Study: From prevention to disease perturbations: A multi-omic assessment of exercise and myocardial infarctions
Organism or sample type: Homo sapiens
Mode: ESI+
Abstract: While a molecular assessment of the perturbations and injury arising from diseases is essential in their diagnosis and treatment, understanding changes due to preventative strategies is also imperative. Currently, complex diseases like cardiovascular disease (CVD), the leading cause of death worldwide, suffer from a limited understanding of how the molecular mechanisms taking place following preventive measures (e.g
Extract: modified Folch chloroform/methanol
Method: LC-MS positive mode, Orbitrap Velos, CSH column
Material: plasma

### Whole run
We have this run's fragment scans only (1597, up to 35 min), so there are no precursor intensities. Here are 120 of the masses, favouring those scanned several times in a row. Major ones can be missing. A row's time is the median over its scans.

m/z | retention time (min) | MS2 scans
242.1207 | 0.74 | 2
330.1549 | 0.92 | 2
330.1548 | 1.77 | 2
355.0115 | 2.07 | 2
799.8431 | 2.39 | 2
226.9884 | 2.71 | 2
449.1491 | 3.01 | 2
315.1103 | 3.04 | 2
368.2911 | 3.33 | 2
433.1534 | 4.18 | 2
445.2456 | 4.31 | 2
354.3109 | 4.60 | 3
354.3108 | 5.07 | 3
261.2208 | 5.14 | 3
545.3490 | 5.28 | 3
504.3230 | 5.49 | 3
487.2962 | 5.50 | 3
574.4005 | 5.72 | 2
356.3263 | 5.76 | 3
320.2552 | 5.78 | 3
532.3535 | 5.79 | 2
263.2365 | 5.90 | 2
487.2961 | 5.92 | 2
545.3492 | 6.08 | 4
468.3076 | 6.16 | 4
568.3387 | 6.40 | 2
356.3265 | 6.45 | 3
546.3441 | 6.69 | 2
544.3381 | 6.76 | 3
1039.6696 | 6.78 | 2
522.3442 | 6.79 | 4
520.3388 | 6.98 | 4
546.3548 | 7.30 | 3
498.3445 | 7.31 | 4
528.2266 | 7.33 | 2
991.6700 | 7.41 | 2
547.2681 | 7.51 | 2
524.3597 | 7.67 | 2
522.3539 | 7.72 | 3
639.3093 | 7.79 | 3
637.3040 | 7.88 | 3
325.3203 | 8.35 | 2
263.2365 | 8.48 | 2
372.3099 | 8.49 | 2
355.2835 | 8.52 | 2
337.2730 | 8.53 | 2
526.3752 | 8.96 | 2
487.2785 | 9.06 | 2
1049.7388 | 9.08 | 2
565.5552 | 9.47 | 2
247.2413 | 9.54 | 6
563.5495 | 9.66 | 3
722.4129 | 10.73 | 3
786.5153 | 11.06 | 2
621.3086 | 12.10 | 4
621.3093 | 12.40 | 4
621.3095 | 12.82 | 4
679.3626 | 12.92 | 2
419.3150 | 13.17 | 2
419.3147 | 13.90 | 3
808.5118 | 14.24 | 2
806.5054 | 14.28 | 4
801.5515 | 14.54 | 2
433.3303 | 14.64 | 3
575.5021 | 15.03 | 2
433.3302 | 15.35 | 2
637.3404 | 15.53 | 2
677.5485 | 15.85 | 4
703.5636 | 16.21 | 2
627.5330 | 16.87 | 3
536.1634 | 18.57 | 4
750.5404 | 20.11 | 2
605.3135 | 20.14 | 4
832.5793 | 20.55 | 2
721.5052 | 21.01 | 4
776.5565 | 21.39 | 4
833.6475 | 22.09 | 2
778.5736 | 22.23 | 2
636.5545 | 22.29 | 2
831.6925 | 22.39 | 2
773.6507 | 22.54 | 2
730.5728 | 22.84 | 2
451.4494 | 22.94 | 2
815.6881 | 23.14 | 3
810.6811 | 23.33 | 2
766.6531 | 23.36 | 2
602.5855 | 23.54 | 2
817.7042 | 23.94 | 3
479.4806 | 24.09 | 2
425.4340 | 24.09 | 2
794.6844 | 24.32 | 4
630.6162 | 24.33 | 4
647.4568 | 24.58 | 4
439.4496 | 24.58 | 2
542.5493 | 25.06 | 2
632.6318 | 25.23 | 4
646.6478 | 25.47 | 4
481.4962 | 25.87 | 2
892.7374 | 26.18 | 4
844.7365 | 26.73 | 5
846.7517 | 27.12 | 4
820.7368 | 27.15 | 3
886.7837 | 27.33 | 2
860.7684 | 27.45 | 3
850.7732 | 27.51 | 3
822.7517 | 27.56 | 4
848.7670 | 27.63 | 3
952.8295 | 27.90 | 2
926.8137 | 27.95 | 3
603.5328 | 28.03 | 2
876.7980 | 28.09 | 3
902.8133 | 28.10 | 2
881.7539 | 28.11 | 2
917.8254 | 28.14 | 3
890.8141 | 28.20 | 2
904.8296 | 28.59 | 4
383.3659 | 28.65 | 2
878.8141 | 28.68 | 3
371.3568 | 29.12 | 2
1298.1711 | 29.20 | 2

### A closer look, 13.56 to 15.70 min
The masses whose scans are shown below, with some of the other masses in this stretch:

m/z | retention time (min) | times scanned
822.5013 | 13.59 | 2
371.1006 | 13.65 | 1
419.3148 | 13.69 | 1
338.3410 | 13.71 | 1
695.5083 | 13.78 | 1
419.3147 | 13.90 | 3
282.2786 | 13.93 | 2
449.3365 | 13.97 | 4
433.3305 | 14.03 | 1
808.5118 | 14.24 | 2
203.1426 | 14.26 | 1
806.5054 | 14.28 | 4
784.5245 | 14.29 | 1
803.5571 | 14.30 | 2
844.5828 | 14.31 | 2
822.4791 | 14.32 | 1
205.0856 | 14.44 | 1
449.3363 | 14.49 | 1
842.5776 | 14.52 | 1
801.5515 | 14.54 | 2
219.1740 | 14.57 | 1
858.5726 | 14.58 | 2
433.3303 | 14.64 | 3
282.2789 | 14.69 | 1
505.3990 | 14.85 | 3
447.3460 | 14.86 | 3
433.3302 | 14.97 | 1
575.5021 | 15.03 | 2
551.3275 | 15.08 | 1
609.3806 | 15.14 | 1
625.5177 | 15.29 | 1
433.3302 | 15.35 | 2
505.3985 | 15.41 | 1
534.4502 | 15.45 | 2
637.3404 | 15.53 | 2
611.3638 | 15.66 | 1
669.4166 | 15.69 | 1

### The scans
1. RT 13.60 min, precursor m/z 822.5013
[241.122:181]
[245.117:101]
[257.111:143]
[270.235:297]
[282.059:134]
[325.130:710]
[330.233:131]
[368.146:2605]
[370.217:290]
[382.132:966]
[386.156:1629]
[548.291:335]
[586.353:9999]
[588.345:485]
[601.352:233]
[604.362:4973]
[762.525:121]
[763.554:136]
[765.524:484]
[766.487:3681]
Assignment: C48H69N3NaO7+; most likely C48H69N3O7 as [M+Na]+. No structure assigned. A better scan would help confirm this.
Candidates for C48H69N3O7 [M+Na]+, with the chance of each:
  0.05 CC(C)(C)c1cc(Cn2c(=O)n(Cc3cc(C(C)(C)C)c(O)c(C(C)(C)C)c3)c(=O)n(Cc3cc(C(C)(C)C)c(O)c(C(C)(C)CO)c3)c2=O)cc(C(C)(C)C)c1O (in silico)
  0.03 CC(C)(C)c1cc(Cn2c(=O)n(Cc3cc(C(C)(C)C)c(O)c(C(C)(C)C)c3)c(=O)n(C(O)c3cc(C(C)(C)C)c(O)c(C(C)(C)C)c3)c2=O)cc(C(C)(C)C)c1O (in silico)
  0.03 CC(C)(C)c1cc(Cn2c(=O)n(Cc3cc(C(C)(C)C)c(O)c(C(C)(C)C)c3)c(=O)n(Cc3cc(C(C)(C)C)c(O)c(C(C)(C)C)c3O)c2=O)cc(C(C)(C)C)c1O (in silico)
  0.89 something else
Peaks:
  766.487: C46H67N2NaO6+•
  586.353: C37H48NO5+
  386.156: C19H25NNaO6+
  325.130: C20H18N2NaO+

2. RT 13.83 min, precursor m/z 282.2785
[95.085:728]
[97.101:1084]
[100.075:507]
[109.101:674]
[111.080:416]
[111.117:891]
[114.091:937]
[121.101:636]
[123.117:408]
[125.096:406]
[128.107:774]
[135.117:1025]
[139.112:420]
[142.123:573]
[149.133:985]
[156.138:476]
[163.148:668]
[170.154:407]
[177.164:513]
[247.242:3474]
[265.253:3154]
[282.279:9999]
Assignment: Tentatively the lipid FA 18:1 amide (C18H35NO, [M+H]+).
Peaks:
  282.279: precursor
  265.253: C18H33O+ (loss of NH3)
  247.242: C18H31+ (loss of H2O + NH3)
  170.154: C10H20NO+ (loss of C8H16)
  156.138: C9H18NO+ (loss of C9H18)
  149.133: C11H17+
  142.123: C8H16NO+ (loss of C10H20)
  139.112: C9H15O+ (loss of C9H21N)
  135.117: C10H15+
  128.107: C7H14NO+ (loss of C11H22)
  125.096: C8H13O+ (loss of C10H23N)
  123.117: C9H15+ (loss of C9H21NO)
  121.101: C9H13+
  114.091: C6H12NO+ (loss of C12H24)
  111.117: C8H15+ (loss of C10H21NO)
  111.080: C7H11O+ (loss of C11H25N)
  109.101: C8H13+ (loss of C10H23NO)
  100.075: C5H10NO+ (loss of C13H26)
  97.101: C7H13+ (loss of C11H23NO)
  95.085: C7H11+ (loss of C11H25NO)

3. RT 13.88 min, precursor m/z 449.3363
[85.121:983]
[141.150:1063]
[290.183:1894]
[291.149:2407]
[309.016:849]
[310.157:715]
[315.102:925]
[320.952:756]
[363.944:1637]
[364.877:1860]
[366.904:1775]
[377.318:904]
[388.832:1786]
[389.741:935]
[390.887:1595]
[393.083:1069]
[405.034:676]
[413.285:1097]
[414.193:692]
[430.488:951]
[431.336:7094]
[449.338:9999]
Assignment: Ion formula probably C26H45N2O4+. A better scan would help confirm this. Some main peaks are unassigned, so the spectrum may be mixed.

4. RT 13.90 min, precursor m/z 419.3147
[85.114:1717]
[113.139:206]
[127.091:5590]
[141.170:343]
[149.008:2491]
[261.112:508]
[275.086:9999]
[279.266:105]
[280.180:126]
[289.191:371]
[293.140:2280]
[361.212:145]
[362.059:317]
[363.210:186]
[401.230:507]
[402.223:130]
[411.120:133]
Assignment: The ion is C26H43O4+. A better scan would help confirm this. Some main peaks are unassigned, so the spectrum may be mixed.

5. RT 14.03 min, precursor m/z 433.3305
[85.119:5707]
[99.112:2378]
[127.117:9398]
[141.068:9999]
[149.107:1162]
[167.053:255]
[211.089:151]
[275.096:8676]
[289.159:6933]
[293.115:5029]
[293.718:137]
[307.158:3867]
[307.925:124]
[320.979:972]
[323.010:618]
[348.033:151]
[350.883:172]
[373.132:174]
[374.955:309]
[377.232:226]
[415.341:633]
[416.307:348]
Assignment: Ion formula probably C27H45O4+. A better scan would help confirm this. Some main peaks are unassigned, so the spectrum may be mixed.

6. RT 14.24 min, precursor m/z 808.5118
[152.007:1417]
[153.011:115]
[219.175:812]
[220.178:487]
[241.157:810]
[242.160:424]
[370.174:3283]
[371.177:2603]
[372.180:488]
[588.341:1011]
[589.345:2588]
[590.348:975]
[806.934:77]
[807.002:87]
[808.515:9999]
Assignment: Ion formula probably C48H69N3NaO6+. The selected precursor is its M+2 isotope peak.

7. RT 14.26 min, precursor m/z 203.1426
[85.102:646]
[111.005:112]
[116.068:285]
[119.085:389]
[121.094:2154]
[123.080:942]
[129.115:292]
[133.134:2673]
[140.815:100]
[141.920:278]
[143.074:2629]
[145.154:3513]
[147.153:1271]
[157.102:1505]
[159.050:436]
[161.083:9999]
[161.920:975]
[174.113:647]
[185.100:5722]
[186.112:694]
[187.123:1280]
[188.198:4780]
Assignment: Ion formula probably C14H19O+. The call may need more than this one scan. Some main peaks are unassigned, so the spectrum may be mixed.

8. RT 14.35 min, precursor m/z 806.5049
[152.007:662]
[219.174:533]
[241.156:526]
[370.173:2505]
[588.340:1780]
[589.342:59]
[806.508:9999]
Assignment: [M+Na]+ of C48H69N3O6; a weak lead is CC(C)Cc1cc(Cn2c(=O)n(Cc3cc(CC(C)C)c(O)c(C(C)(C)C)c3)c(=O)n(Cc3cc(CC(C)C)c(O)c(C(C)(C)C)c3)c2=O)cc(C(C)(C)C)c1O or something close to it.
Peaks:
  806.508: precursor
  370.173: C18H25N3NaO4+
  241.156: C15H22NaO+
  219.174: C15H23O+
  152.007: C3H3N3NaO3+

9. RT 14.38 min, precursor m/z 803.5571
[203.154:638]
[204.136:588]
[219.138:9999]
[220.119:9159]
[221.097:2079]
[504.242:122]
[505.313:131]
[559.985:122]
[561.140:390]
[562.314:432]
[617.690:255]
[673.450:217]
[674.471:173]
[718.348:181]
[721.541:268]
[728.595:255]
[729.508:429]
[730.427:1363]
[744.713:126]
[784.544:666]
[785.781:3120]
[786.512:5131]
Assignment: Ion formula probably C48H73N4O6+. The selected precursor is its M+2 isotope peak.

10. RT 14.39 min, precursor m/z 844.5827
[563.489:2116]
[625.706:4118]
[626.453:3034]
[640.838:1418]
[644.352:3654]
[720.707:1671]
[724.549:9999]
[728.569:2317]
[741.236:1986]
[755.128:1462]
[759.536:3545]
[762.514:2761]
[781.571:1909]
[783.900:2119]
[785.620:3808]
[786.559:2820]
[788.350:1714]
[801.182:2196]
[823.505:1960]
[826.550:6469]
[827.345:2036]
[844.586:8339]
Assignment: Ion formula probably C49H83NO8P+. A better scan would help confirm this.

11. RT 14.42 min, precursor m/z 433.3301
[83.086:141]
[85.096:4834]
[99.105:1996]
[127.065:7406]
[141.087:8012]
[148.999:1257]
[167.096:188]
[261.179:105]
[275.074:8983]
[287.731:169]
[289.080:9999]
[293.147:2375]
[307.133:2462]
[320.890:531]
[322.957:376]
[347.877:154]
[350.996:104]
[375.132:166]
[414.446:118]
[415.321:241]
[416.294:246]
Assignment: Ion formula probably C27H45O4+. A better scan would help confirm this. Some main peaks are unassigned, so the spectrum may be mixed.

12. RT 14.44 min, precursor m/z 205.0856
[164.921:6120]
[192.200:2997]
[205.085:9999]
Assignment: Ion formula probably C12H13O3+. A better scan would help confirm this.

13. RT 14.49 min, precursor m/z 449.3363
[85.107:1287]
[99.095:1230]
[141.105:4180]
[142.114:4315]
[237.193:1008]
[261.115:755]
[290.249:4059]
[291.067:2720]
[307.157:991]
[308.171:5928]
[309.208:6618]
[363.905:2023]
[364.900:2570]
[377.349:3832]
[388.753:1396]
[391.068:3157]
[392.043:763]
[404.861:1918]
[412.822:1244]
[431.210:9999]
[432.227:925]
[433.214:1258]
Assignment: Ion formula probably C26H45N2O4+. A better scan would help confirm this. Some main peaks are unassigned, so the spectrum may be mixed.

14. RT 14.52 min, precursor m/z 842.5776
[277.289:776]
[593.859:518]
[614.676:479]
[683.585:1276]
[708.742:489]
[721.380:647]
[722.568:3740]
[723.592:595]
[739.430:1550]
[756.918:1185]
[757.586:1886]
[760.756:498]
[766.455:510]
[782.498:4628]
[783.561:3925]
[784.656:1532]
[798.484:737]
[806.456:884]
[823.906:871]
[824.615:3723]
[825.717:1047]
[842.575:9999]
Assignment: Ion formula probably C50H76N5O6+. Another ion of the same compound would help confirm this.

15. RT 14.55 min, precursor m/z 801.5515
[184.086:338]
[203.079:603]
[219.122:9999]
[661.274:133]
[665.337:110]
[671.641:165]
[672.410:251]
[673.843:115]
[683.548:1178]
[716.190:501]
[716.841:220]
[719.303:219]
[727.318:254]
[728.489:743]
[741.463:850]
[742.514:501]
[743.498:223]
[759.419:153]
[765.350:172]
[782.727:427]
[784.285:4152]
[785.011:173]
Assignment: [M+NH4]+ of C48H69N3O6; a weak lead is Irganox 3114, CC(C)(C)c1cc(Cn2c(=O)n(Cc3cc(C(C)(C)C)c(O)c(C(C)(C)C)c3)c(=O)n(Cc3cc(C(C)(C)C)c(O)c(C(C)(C)C)c3)c2=O)cc(C(C)(C)C)c1O or something close to it. A better scan would help confirm this.
Candidates for C48H69N3O6 [M+NH4]+, with the chance of each:
  0.28 Irganox 3114, CC(C)(C)c1cc(Cn2c(=O)n(Cc3cc(C(C)(C)C)c(O)c(C(C)(C)C)c3)c(=O)n(Cc3cc(C(C)(C)C)c(O)c(C(C)(C)C)c3)c2=O)cc(C(C)(C)C)c1O
  0.72 something else
Peaks:
  742.514: C46H68N3O5+ (loss of C2H5NO)
  728.489: C46H66NO6+ (loss of C2H7N3)
  219.122: C10H19O5+

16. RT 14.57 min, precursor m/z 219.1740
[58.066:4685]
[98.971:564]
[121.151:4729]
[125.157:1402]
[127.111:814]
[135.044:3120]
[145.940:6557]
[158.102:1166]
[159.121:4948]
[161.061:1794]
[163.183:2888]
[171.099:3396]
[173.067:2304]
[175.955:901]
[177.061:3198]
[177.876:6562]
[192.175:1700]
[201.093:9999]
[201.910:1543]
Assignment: Ion formula probably C15H23O+. A better scan would help confirm this. Some main peaks are unassigned, so the spectrum may be mixed.

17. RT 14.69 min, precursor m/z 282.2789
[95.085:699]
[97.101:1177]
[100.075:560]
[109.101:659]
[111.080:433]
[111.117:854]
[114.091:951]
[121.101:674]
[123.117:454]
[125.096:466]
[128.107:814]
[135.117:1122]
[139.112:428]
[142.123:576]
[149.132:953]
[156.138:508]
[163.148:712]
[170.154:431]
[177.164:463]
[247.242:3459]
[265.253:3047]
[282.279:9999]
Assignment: Tentatively the lipid FA 18:1 amide (C18H35NO, [M+H]+).
Peaks:
  282.279: precursor
  265.253: C18H33O+ (loss of NH3)
  247.242: C18H31+ (loss of H2O + NH3)
  170.154: C10H20NO+ (loss of C8H16)
  156.138: C9H18NO+ (loss of C9H18)
  149.132: C11H17+
  142.123: C8H16NO+ (loss of C10H20)
  139.112: C9H15O+ (loss of C9H21N)
  135.117: C10H15+
  128.107: C7H14NO+ (loss of C11H22)
  125.096: C8H13O+ (loss of C10H23N)
  123.117: C9H15+ (loss of C9H21NO)
  121.101: C9H13+
  114.091: C6H12NO+ (loss of C12H24)
  111.117: C8H15+ (loss of C10H21NO)
  111.080: C7H11O+ (loss of C11H25N)
  109.101: C8H13+ (loss of C10H23NO)
  100.075: C5H10NO+ (loss of C13H26)
  97.101: C7H13+ (loss of C11H23NO)
  95.085: C7H11+ (loss of C11H25NO)

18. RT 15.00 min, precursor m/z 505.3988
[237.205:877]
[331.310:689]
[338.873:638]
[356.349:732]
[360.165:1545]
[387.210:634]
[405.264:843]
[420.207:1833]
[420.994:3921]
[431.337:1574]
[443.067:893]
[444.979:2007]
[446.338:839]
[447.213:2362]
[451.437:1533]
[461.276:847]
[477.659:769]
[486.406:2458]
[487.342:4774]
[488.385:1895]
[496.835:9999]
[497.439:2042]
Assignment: Ion formula probably C30H53N2O4+. A better scan would help confirm this.

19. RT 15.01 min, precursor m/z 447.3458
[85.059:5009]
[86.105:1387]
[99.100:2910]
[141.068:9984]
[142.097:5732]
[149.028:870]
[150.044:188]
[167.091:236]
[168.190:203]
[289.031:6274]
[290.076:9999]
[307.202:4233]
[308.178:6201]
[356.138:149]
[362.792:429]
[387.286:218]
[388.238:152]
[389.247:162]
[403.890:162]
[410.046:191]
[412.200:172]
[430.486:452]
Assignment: Ion formula probably C28H47O4+. A better scan would help confirm this. Some main peaks are unassigned, so the spectrum may be mixed.

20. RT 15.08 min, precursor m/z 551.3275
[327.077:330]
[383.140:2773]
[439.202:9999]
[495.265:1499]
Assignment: C34H48O4P+; most likely C34H47O4P as [M+H]+. No structure assigned.
Candidates for C34H47O4P [M+H]+, with the chance of each:
  0.54 bis(2,4-ditert-butylphenyl) phenyl phosphate, CC(C)(C)c1ccc(OP(=O)(Oc2ccccc2)Oc2ccc(C(C)(C)C)cc2C(C)(C)C)c(C(C)(C)C)c1
  0.46 something else
Peaks:
  495.265: C30H40O4P+ (loss of C4H8)
  439.202: C26H32O4P+ (loss of C8H16)
  383.140: C22H24O4P+ (loss of C12H24)

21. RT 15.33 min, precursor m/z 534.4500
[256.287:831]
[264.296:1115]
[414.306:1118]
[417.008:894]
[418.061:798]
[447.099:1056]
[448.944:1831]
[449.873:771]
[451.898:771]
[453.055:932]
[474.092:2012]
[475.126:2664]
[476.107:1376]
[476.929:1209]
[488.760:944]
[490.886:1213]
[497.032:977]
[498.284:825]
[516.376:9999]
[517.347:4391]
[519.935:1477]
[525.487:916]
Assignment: Ion formula probably C33H60NO4+. A better scan would help confirm this. Some main peaks are unassigned, so the spectrum may be mixed.

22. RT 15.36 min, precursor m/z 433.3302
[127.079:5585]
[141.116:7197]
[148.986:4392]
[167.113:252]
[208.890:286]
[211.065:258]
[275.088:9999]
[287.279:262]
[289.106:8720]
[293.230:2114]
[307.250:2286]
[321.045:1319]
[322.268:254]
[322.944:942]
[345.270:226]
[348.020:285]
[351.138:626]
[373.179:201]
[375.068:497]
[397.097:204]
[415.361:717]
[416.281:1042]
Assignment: Ion formula probably C27H45O4+. A better scan would help confirm this. Some main peaks are unassigned, so the spectrum may be mixed.

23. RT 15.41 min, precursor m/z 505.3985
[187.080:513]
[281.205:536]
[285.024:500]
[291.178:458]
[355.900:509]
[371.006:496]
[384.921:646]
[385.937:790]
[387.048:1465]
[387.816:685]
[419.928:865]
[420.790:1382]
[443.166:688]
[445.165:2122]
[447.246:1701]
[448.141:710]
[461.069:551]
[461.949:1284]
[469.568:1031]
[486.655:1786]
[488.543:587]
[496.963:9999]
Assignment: Likely siloxane background ion. A better scan would help confirm this.

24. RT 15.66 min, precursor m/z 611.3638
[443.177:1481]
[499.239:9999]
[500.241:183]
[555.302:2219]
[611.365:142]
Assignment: Ion formula probably C40H52O3P+. Likely class: Benzene and substituted derivatives.
Candidates for C40H51O3P [M+H]+, with the chance of each:
  0.10 CC(C)(C)c1ccc(OP(Oc2ccc(-c3ccccc3)cc2)Oc2ccc(C(C)(C)C)cc2C(C)(C)C)c(C(C)(C)C)c1 (in silico)
  0.90 something else
Peaks:
  611.365: precursor
  555.302: C36H44O3P+ (loss of C4H8)
  499.239: C32H36O3P+ (loss of C8H16)
  443.177: C28H28O3P+ (loss of C12H24)

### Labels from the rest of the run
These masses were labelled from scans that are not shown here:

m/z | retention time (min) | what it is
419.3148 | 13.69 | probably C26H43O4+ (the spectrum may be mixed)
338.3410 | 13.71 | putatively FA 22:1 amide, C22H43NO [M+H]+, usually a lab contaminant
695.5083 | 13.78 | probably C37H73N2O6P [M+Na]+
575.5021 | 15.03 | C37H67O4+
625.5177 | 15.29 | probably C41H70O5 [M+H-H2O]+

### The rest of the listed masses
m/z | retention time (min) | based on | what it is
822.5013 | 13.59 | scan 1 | probably C48H69N3O7 [M+Na]+
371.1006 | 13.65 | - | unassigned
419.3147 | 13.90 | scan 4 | probably C26H43O4+ (the spectrum may be mixed)
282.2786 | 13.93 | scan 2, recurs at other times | tentatively FA 18:1 amide, C18H35NO [M+H]+, usually a lab contaminant (perhaps background, or a peak's tail)
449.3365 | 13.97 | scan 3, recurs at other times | tentatively C26H45N2O4+ (the spectrum may be mixed) (perhaps background, or a peak's tail)
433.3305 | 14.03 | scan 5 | tentatively C27H45O4+ (the spectrum may be mixed)
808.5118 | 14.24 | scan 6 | perhaps an isotope peak of C48H69N3NaO6+
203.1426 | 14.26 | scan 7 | tentatively C14H19O+ (the spectrum may be mixed)
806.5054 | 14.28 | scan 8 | tentatively CC(C)Cc1cc(Cn2c(=O)n(Cc3cc(CC(C)C)c(O)c(C(C)(C)C)c3)c(=O)n(Cc3cc(CC(C)C)c(O)c(C(C)(C)C)c3)c2=O)cc(C(C)(C)C)c1O or an isomer, C48H69N3O6 [M+Na]+, usually a lab contaminant
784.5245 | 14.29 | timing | probably [M+H]+ of the molecule that gives 806.5054 (C48H69N3O6), usually a lab contaminant
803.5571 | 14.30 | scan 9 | perhaps an isotope peak of C48H73N4O6+
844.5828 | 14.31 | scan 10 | tentatively C49H83NO8P+
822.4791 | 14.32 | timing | probably [M+K]+ of the molecule that gives 806.5054 (C48H69N3O6), usually a lab contaminant
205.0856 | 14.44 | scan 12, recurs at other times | tentatively C12H13O3+ (perhaps background, or a peak's tail)
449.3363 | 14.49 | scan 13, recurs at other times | tentatively C26H45N2O4+ (the spectrum may be mixed) (perhaps background, or a peak's tail)
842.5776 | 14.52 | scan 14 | tentatively C50H76N5O6+
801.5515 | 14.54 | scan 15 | tentatively Irganox 3114 or an isomer, C48H69N3O6 [M+NH4]+, usually a lab contaminant
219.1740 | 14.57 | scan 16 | tentatively C15H23O+ (the spectrum may be mixed)
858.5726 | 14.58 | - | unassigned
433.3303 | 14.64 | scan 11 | tentatively C27H45O4+ (the spectrum may be mixed)
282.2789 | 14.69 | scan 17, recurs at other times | tentatively FA 18:1 amide, C18H35NO [M+H]+, usually a lab contaminant (perhaps background, or a peak's tail)
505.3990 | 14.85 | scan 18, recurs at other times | tentatively C30H53N2O4+ (perhaps background, or a peak's tail)
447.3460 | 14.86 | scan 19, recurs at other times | tentatively C28H47O4+ (the spectrum may be mixed) (perhaps background, or a peak's tail)
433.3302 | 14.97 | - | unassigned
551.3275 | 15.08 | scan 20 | probably C34H47O4P [M+H]+
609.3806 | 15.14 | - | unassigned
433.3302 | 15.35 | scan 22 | tentatively C27H45O4+ (the spectrum may be mixed)
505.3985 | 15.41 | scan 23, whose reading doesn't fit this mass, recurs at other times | unassigned (perhaps background, or a peak's tail)
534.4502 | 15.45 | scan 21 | tentatively C33H60NO4+ (the spectrum may be mixed)
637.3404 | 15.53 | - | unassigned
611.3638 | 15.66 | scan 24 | tentatively C40H52O3P+
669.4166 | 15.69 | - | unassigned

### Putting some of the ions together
- At 14.28 min, 3 masses probably come from one molecule, tentatively CC(C)Cc1cc(Cn2c(=O)n(Cc3cc(CC(C)C)c(O)c(C(C)(C)C)c3)c(=O)n(Cc3cc(CC(C)C)c(O)c(C(C)(C)C)c3)c2=O)cc(C(C)(C)C)c1O or an isomer (C48H69N3O6), usually a lab contaminant: 806.5054 [M+Na]+, 784.5245 [M+H]+ and 822.4791 [M+K]+.